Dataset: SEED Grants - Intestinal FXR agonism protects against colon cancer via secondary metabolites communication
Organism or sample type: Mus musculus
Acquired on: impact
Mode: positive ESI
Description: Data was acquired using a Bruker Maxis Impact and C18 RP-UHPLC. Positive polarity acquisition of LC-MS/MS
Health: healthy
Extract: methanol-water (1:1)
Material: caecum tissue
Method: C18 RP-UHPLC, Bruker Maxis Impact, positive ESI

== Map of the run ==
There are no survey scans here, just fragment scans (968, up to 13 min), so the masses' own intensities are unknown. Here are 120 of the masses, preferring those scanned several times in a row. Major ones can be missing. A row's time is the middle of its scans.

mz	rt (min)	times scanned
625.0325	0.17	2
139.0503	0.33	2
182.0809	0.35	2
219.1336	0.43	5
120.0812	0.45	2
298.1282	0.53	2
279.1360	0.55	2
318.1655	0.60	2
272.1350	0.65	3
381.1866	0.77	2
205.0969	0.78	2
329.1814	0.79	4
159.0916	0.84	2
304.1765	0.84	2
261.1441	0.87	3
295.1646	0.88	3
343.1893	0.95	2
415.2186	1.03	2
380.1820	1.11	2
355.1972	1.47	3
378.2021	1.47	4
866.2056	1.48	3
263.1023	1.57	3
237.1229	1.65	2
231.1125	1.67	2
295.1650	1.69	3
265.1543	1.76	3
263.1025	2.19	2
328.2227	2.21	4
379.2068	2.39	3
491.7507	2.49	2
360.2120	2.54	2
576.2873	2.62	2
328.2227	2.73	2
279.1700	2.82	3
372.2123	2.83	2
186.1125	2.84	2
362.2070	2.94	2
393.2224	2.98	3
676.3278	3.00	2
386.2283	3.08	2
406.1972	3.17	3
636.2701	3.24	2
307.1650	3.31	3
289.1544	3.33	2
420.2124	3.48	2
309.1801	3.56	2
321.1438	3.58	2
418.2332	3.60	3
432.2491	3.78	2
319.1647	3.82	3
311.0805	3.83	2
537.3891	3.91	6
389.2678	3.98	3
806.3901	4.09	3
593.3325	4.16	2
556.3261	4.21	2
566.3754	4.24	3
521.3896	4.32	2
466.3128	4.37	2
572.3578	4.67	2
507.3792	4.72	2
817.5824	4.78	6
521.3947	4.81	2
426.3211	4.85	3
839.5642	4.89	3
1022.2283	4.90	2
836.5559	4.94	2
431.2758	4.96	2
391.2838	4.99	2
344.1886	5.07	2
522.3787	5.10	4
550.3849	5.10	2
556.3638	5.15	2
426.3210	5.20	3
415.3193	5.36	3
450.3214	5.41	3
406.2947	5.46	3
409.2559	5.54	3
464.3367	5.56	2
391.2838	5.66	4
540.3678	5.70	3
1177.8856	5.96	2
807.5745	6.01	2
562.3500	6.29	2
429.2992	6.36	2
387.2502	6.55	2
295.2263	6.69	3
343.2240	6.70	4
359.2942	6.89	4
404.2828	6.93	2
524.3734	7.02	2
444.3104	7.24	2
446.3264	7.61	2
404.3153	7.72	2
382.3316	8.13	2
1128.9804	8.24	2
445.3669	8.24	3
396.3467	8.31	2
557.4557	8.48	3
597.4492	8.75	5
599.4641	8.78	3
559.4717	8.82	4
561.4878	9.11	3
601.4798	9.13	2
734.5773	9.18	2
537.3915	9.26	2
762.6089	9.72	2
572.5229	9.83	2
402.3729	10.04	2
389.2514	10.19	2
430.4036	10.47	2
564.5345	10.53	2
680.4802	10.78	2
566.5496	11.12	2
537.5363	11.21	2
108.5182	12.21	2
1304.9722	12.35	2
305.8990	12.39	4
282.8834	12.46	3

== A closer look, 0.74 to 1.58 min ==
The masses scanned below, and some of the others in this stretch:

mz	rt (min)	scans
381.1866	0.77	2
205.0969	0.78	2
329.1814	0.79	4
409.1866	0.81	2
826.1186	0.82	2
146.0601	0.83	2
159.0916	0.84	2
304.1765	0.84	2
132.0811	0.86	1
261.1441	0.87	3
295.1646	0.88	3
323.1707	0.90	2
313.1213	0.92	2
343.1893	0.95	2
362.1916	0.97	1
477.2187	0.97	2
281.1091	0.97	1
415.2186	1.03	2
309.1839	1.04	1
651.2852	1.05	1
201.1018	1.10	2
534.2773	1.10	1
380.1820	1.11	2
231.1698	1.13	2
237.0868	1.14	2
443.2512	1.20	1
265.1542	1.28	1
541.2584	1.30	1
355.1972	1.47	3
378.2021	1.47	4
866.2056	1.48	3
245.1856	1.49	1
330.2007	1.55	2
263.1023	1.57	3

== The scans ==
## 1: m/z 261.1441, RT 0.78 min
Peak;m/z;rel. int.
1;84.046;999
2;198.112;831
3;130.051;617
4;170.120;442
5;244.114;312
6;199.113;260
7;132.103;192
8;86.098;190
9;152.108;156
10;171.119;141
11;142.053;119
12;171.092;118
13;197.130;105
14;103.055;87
The ion is C11H21N2O5+. This scan alone may not settle the call. Some main peaks are unassigned, so the spectrum may be mixed.

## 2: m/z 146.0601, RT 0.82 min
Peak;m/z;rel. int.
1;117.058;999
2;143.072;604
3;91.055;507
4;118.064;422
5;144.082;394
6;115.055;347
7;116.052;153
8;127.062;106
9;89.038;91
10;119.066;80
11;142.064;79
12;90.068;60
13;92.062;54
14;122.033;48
The ion is C9H8NO+. This scan alone may not settle the call.

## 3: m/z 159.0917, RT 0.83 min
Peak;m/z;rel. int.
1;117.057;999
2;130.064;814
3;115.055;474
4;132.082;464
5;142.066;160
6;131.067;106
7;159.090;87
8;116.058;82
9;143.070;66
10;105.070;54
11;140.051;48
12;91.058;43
The ion is C10H11N2+. Possibly formed in the source. Confidence 1.00.
Peaks:
105.070: C8H9+
115.055: C9H7+
117.057: C8H7N+•
130.064: C9H8N+
132.082: C9H10N+
142.066: C10H8N+
159.090: precursor

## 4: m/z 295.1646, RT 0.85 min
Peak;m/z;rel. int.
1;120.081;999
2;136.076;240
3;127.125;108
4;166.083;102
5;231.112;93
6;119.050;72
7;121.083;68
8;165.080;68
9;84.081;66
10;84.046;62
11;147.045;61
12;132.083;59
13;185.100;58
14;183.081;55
Ion C15H23N2O4+, likely [M+H]+ of C15H22N2O4; structure open. Confidence 0.75. Likely class: Carboxylic acids and derivatives. This scan alone may not settle the call.
Peaks:
84.081: C5H10N+
119.050: C8H7O+
120.081: C8H10N+
136.076: C8H10NO+
147.045: C9H7O2+
183.081: C13H11O+
231.112: C13H15N2O2+

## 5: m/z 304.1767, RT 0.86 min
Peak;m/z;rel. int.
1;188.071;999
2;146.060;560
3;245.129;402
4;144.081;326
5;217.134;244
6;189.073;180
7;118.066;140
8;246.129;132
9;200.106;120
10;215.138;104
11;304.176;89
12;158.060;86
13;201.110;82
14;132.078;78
Tentative composition C15H22N5O2+. Confidence 0.72.
Possible structures for C15H21N5O2 [M+H]+ (probability):
N=C(N)NCCCC1NC(=O)C(Cc2ccccc2)NC1=O 39%
none of these 61%
Peaks:
118.066: C8H8N+
144.081: C10H10N+
146.060: C9H8NO+
158.060: C10H8NO+
188.071: C11H10NO2+
200.106: C13H14NO+
217.134: C13H17N2O+
245.129: C14H17N2O2+
304.176: precursor

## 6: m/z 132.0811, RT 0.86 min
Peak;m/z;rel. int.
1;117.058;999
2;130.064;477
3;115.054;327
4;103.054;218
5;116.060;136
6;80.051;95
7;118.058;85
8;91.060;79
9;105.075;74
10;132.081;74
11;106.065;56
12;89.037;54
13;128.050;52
The ion is C9H10N+. Possibly formed in the source. Confidence 0.98.
Peaks:
103.054: C8H7+
106.065: C7H8N+
115.054: C9H7+
117.058: C8H7N+•
132.081: precursor

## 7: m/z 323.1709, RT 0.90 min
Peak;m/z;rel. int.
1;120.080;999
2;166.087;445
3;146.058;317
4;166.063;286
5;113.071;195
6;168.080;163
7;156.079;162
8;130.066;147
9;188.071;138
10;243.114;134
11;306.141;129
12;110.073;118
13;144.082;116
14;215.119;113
Tentative composition C15H23N4O4+. Confidence 0.52.
Peaks:
113.071: C5H9N2O+
120.080: C8H10N+
130.066: C9H8N+
166.063: C9H10O3+•
166.087: C9H12NO2+
168.080: C12H10N+
188.071: C11H10NO2+

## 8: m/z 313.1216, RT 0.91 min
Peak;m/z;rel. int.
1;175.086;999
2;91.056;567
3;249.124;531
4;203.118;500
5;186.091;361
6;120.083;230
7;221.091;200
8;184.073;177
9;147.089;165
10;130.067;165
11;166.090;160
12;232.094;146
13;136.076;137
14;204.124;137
By mass alone: 136.076 C8H10NO+.

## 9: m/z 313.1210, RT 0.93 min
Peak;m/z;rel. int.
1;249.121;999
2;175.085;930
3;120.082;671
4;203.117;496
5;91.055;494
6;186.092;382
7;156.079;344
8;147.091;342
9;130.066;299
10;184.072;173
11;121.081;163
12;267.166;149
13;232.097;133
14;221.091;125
Tentative composition C14H21N2O4S+. Confidence 0.64.
Possible structures for C14H20N2O4S [M+H]+ (probability):
CS(=O)CCC(NC(=O)C(N)Cc1ccccc1)C(=O)O 12%
CS(=O)CCC(N)C(=O)NC(Cc1ccccc1)C(=O)O (in silico) 12%
none of these 76%
Peaks:
91.055: C7H7+
147.091: C9H11N2+
186.092: C12H12NO+
203.117: C12H15N2O+
221.091: C11H13N2O3+
232.097: C13H14NO3+

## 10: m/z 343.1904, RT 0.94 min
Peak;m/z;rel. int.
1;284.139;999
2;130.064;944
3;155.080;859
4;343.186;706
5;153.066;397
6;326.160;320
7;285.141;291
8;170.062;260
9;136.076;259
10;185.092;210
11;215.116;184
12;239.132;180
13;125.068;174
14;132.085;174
By mass alone: 153.066 C7H9N2O2+, 136.076 C8H10NO+. Often a marker: 136.076 (tyrosine immonium); isomers are possible.

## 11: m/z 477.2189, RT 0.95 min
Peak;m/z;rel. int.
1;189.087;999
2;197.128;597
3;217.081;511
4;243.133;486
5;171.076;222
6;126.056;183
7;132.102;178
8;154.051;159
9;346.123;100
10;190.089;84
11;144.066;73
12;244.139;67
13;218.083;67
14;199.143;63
Ion C19H33N4O10+, likely [M+H]+ of C19H32N4O10; structure open. This scan alone may not settle the call. Confidence 0.74.
Peaks:
132.102: C6H14NO2+
144.066: C6H10NO3+
171.076: C7H11N2O3+
189.087: C7H13N2O4+
197.128: C10H17N2O2+
217.081: C8H13N2O5+
243.133: C11H19N2O4+
346.123: C13H20N3O8+

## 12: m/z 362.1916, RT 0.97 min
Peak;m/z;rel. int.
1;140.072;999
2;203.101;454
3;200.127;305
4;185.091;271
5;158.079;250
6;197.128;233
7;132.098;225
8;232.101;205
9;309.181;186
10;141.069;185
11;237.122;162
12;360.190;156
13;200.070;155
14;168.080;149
By mass alone: 141.069 C11H9+.

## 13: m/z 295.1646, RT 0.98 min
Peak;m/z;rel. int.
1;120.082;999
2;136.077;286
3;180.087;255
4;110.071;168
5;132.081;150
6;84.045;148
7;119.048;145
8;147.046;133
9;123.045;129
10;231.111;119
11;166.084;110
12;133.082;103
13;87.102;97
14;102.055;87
Tentative composition C15H23N2O4+.

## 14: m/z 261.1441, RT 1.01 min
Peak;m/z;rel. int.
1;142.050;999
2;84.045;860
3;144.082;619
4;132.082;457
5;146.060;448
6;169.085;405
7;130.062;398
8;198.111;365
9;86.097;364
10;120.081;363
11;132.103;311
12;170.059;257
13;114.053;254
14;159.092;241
Tentative composition C11H21N2O5+. Confidence 0.78. Likely class: Carboxylic acids and derivatives.
Possible structures for C11H20N2O5 [M+H]+ (probability):
gamma-Glu-Ile, CCC(C)C(NC(=O)CCC(N)C(=O)O)C(=O)O 37%
gamma-Glutamylleucine, CC(C)CC(NC(=O)CCC(N)C(=O)O)C(=O)O 12%
Glu-Leu, CC(C)CC(NC(=O)C(N)CCC(=O)O)C(=O)O 7%
none of these 44%
Peaks:
86.097: C5H12N+
120.081: C8H10N+
132.082: C9H10N+
132.103: C6H14NO2+
142.050: C6H8NO3+
146.060: C9H8NO+
159.092: C10H11N2+
169.085: C9H13O3+
198.111: C10H16NO3+

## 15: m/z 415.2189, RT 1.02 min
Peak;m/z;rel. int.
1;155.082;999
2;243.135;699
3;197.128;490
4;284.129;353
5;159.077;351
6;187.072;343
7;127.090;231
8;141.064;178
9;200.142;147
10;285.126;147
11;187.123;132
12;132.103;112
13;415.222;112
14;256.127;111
Tentative composition C18H31N4O7+. Confidence 0.55.
Peaks:
132.103: C6H14NO2+
155.082: C7H11N2O2+
159.077: C6H11N2O3+
187.072: C7H11N2O4+
187.123: C12H15N2+
197.128: C10H17N2O2+
284.129: C17H18NO3+
415.222: precursor

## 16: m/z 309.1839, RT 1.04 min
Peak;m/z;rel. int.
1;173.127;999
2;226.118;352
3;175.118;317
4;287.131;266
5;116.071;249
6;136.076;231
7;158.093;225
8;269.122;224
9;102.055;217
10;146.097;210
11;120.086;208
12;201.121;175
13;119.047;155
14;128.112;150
By mass alone: 116.071 C5H10NO2+, 102.055 C4H8NO2+.

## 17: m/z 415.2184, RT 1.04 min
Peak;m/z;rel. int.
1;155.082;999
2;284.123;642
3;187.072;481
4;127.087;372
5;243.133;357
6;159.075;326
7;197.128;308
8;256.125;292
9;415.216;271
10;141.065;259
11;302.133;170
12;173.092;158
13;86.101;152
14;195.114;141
Ion C18H31N4O7+, likely [M+H]+ of C18H30N4O7; structure open. Confidence 0.91. Likely class: Polypeptides.
Possible structures for C18H30N4O7 [M+H]+ (probability):
CC(C)CC(NC(=O)C(CCC(=O)O)NC(=O)CNC(=O)C1CCCN1)C(=O)O (in silico) 6%
CCC(C)C(NC(=O)C(CCC(=O)O)NC(=O)CNC(=O)C1CCCN1)C(=O)O (in silico) 5%
none of these 89%
Peaks:
127.087: C6H11N2O+
155.082: C7H11N2O2+
173.092: C7H13N2O3+
195.114: C10H15N2O2+
197.128: C10H17N2O2+
243.133: C11H19N2O4+
284.123: C12H18N3O5+
415.216: precursor

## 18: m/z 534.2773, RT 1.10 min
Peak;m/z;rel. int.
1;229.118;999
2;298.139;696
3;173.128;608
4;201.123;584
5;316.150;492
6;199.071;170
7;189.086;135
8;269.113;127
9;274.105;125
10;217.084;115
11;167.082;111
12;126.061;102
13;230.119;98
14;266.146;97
Tentative composition C22H40N5O10+. Confidence 0.54.
Possible structures (probability):
CC(NC(=O)OC(C)(C)C)C(=O)NC(CCC(=O)O)C(=O)NC(C(=O)NC(C=O)CC(=O)O)C(C)C as [M+NH4]+ 8%
CC(C)C(NC(=O)C(CO)NC(=O)C(NC(=O)C(NC(=O)C(N)CCC(=O)O)C(C)C)C(C)O)C(=O)O as [M+H]+ 4%
none of these 88%
Peaks:
167.082: C8H11N2O2+
173.128: C8H17N2O2+
189.086: C7H13N2O4+
199.071: C8H11N2O4+
201.123: C9H17N2O3+
217.084: C11H11N3O2+•
229.118: C10H17N2O4+
266.146: C8H20N5O5+
269.113: C12H17N2O5+
298.139: C13H20N3O5+
316.150: C13H22N3O6+

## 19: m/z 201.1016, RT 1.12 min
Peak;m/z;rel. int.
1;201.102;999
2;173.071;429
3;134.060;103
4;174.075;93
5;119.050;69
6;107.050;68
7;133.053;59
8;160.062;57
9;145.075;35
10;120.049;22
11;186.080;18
Ion C12H13N2O+, likely [M+H]+ of C12H12N2O; structure open. This scan alone may not settle the call. Confidence 0.82.
Peaks:
133.053: C8H7NO+•
134.060: C8H8NO+
160.062: C9H8N2O+•
173.071: C10H9N2O+
201.102: precursor

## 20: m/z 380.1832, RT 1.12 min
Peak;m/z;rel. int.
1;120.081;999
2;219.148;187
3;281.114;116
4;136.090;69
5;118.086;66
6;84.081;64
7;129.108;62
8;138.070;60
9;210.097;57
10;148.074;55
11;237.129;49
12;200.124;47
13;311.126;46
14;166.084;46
Tentative composition C21H27NNaO4+. Confidence 0.52.
Possible structures for C21H27NO4 [M+Na]+ (probability):
(-)jasmonic acid L-phenylalanine, CCC=CCC1C(=O)CCC1CC(=O)NC(Cc1ccccc1)C(=O)O 15%
none of these 85%
Peaks:
84.081: C5H10N+
118.086: C5H12NO2+
120.081: C8H10N+
148.074: C7H11NNaO+
166.084: C7H13NNaO2+
281.114: C16H18NaO3+
311.126: C17H20NaO4+

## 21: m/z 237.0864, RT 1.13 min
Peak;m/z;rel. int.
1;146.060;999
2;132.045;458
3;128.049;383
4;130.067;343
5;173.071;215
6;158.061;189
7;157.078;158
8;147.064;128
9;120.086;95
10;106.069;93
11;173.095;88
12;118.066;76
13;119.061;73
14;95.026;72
Tentative composition C11H13N2O4+. This scan alone may not settle the call. Confidence 0.76.
Possible structures for C11H12N2O4 [M+H]+ (probability):
3-(3-hydroxy-2-oxo-2,3-dihydro-1H-indol-3-yl)-alanine, NC(CC1(O)C(=O)Nc2ccccc21)C(=O)O 15%
Formylkynurenine, NC(CC(=O)c1ccccc1NC=O)C(=O)O 6%
none of these 79%
Peaks:
128.049: C9H6N+
132.045: C8H6NO+
146.060: C9H8NO+
158.061: C10H8NO+
173.071: C10H9N2O+

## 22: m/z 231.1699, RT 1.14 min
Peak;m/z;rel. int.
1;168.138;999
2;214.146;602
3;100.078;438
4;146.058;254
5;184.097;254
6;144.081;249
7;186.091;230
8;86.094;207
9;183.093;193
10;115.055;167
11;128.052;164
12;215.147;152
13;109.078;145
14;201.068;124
Tentative composition C11H23N2O3+. Some main peaks are unassigned, so the spectrum may be mixed.

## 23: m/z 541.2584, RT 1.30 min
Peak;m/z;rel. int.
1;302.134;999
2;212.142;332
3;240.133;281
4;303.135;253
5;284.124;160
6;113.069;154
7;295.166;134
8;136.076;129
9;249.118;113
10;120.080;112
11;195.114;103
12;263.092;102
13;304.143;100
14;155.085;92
By mass alone: 155.085 C12H11+, 120.080 C8H10N+.

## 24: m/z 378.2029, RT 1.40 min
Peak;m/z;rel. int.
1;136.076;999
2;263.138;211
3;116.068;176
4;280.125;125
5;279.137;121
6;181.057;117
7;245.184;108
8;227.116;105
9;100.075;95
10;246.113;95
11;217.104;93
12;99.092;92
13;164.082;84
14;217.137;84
Tentative composition C19H28N3O5+. This scan alone may not settle the call. Confidence 0.66.
Possible structures for C19H27N3O5 [M+H]+ (probability):
Val-Tyr-Pro, CC(C)C(N)C(=O)NC(Cc1ccc(O)cc1)C(=O)N1CCCC1C(=O)O 6%
Tyr-Val-Pro, CC(C)C(NC(=O)C(N)Cc1ccc(O)cc1)C(=O)N1CCCC1C(=O)O 4%
none of these 90%
Peaks:
99.092: C5H11N2+
136.076: C8H10NO+
164.082: C8H10N3O+
227.116: C11H17NO4+•
246.113: C14H16NO3+
263.138: C14H19N2O3+
279.137: C17H17N3O+•

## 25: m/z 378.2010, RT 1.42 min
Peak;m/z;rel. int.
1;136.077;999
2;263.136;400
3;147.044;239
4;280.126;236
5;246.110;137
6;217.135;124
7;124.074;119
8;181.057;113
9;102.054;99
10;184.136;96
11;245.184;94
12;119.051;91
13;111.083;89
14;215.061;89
Tentative composition C19H28N3O5+. This scan alone may not settle the call. Some main peaks are unassigned, so the spectrum may be mixed.

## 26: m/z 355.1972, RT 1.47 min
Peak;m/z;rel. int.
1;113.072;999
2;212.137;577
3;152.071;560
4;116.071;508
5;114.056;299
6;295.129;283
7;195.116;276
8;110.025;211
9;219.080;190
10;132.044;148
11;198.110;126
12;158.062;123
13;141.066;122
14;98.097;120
By mass alone: 141.066 C6H9N2O2+, 116.071 C5H10NO2+, 98.097 C6H12N+.

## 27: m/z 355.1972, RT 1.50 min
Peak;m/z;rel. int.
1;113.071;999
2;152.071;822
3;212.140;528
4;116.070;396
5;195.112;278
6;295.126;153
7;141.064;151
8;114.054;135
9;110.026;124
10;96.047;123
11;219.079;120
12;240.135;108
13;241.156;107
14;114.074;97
Tentative composition C16H27N4O5+. Confidence 0.63.
Peaks:
113.071: C5H9N2O+
116.070: C5H10NO2+
152.071: C8H10NO2+
195.112: C10H15N2O2+
212.140: C10H18N3O2+
240.135: C11H18N3O3+
241.156: C15H19N3+•

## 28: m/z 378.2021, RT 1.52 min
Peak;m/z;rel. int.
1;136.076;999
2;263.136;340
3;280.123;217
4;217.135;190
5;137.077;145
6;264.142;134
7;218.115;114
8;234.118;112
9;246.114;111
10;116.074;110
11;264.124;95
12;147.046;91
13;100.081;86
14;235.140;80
Ion C19H28N3O5+, likely [M+H]+ of C19H27N3O5; structure open.

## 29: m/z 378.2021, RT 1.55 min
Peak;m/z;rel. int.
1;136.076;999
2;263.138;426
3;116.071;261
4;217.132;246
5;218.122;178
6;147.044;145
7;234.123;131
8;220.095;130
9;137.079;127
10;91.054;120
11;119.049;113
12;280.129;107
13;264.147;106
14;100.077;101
Tentative composition C19H28N3O5+. Confidence 0.64.
Possible structures for C19H27N3O5 [M+H]+ (probability):
Tyr-Val-Pro, CC(C)C(NC(=O)C(N)Cc1ccc(O)cc1)C(=O)N1CCCC1C(=O)O 34%
Val-Tyr-Pro, CC(C)C(N)C(=O)NC(Cc1ccc(O)cc1)C(=O)N1CCCC1C(=O)O 16%
none of these 50%
Peaks:
91.054: C7H7+
100.077: C5H10NO+
116.071: C5H10NO2+
119.049: C8H7O+
136.076: C8H10NO+
147.044: C9H7O2+
234.123: C12H16N3O2+
263.138: C14H19N2O3+
264.147: C14H20N2O3+•
280.129: C13H18N3O4+

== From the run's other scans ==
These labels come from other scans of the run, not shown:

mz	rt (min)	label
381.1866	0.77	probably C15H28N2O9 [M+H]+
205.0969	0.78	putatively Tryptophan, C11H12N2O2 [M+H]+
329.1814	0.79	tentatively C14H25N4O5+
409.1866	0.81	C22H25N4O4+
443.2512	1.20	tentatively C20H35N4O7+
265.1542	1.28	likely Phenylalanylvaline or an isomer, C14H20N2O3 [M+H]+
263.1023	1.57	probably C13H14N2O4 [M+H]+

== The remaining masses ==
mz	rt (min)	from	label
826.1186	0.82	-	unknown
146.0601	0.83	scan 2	probably C9H8NO+
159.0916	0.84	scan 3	C10H11N2+
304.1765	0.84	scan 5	tentatively C15H22N5O2+
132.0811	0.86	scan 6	probably C9H10N+
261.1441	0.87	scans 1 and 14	probably C11H21N2O5+ (the spectrum may be mixed)
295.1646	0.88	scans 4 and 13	probably C15H22N2O4 [M+H]+
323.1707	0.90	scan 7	tentatively C15H23N4O4+
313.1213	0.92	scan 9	tentatively C14H21N2O4S+
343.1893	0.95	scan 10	unknown
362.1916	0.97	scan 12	unknown
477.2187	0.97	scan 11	probably C19H32N4O10 [M+H]+
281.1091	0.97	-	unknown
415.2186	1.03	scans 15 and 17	probably C18H30N4O7 [M+H]+
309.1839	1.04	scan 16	unknown
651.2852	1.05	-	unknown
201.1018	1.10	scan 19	probably C12H12N2O [M+H]+
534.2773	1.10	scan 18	tentatively C22H40N5O10+
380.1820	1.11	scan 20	tentatively C21H27NNaO4+
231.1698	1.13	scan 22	tentatively C11H23N2O3+ (the spectrum may be mixed)
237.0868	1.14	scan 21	tentatively C11H13N2O4+
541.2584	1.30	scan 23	unknown
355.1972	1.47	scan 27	tentatively C16H27N4O5+
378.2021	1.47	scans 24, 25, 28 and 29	probably C19H27N3O5 [M+H]+
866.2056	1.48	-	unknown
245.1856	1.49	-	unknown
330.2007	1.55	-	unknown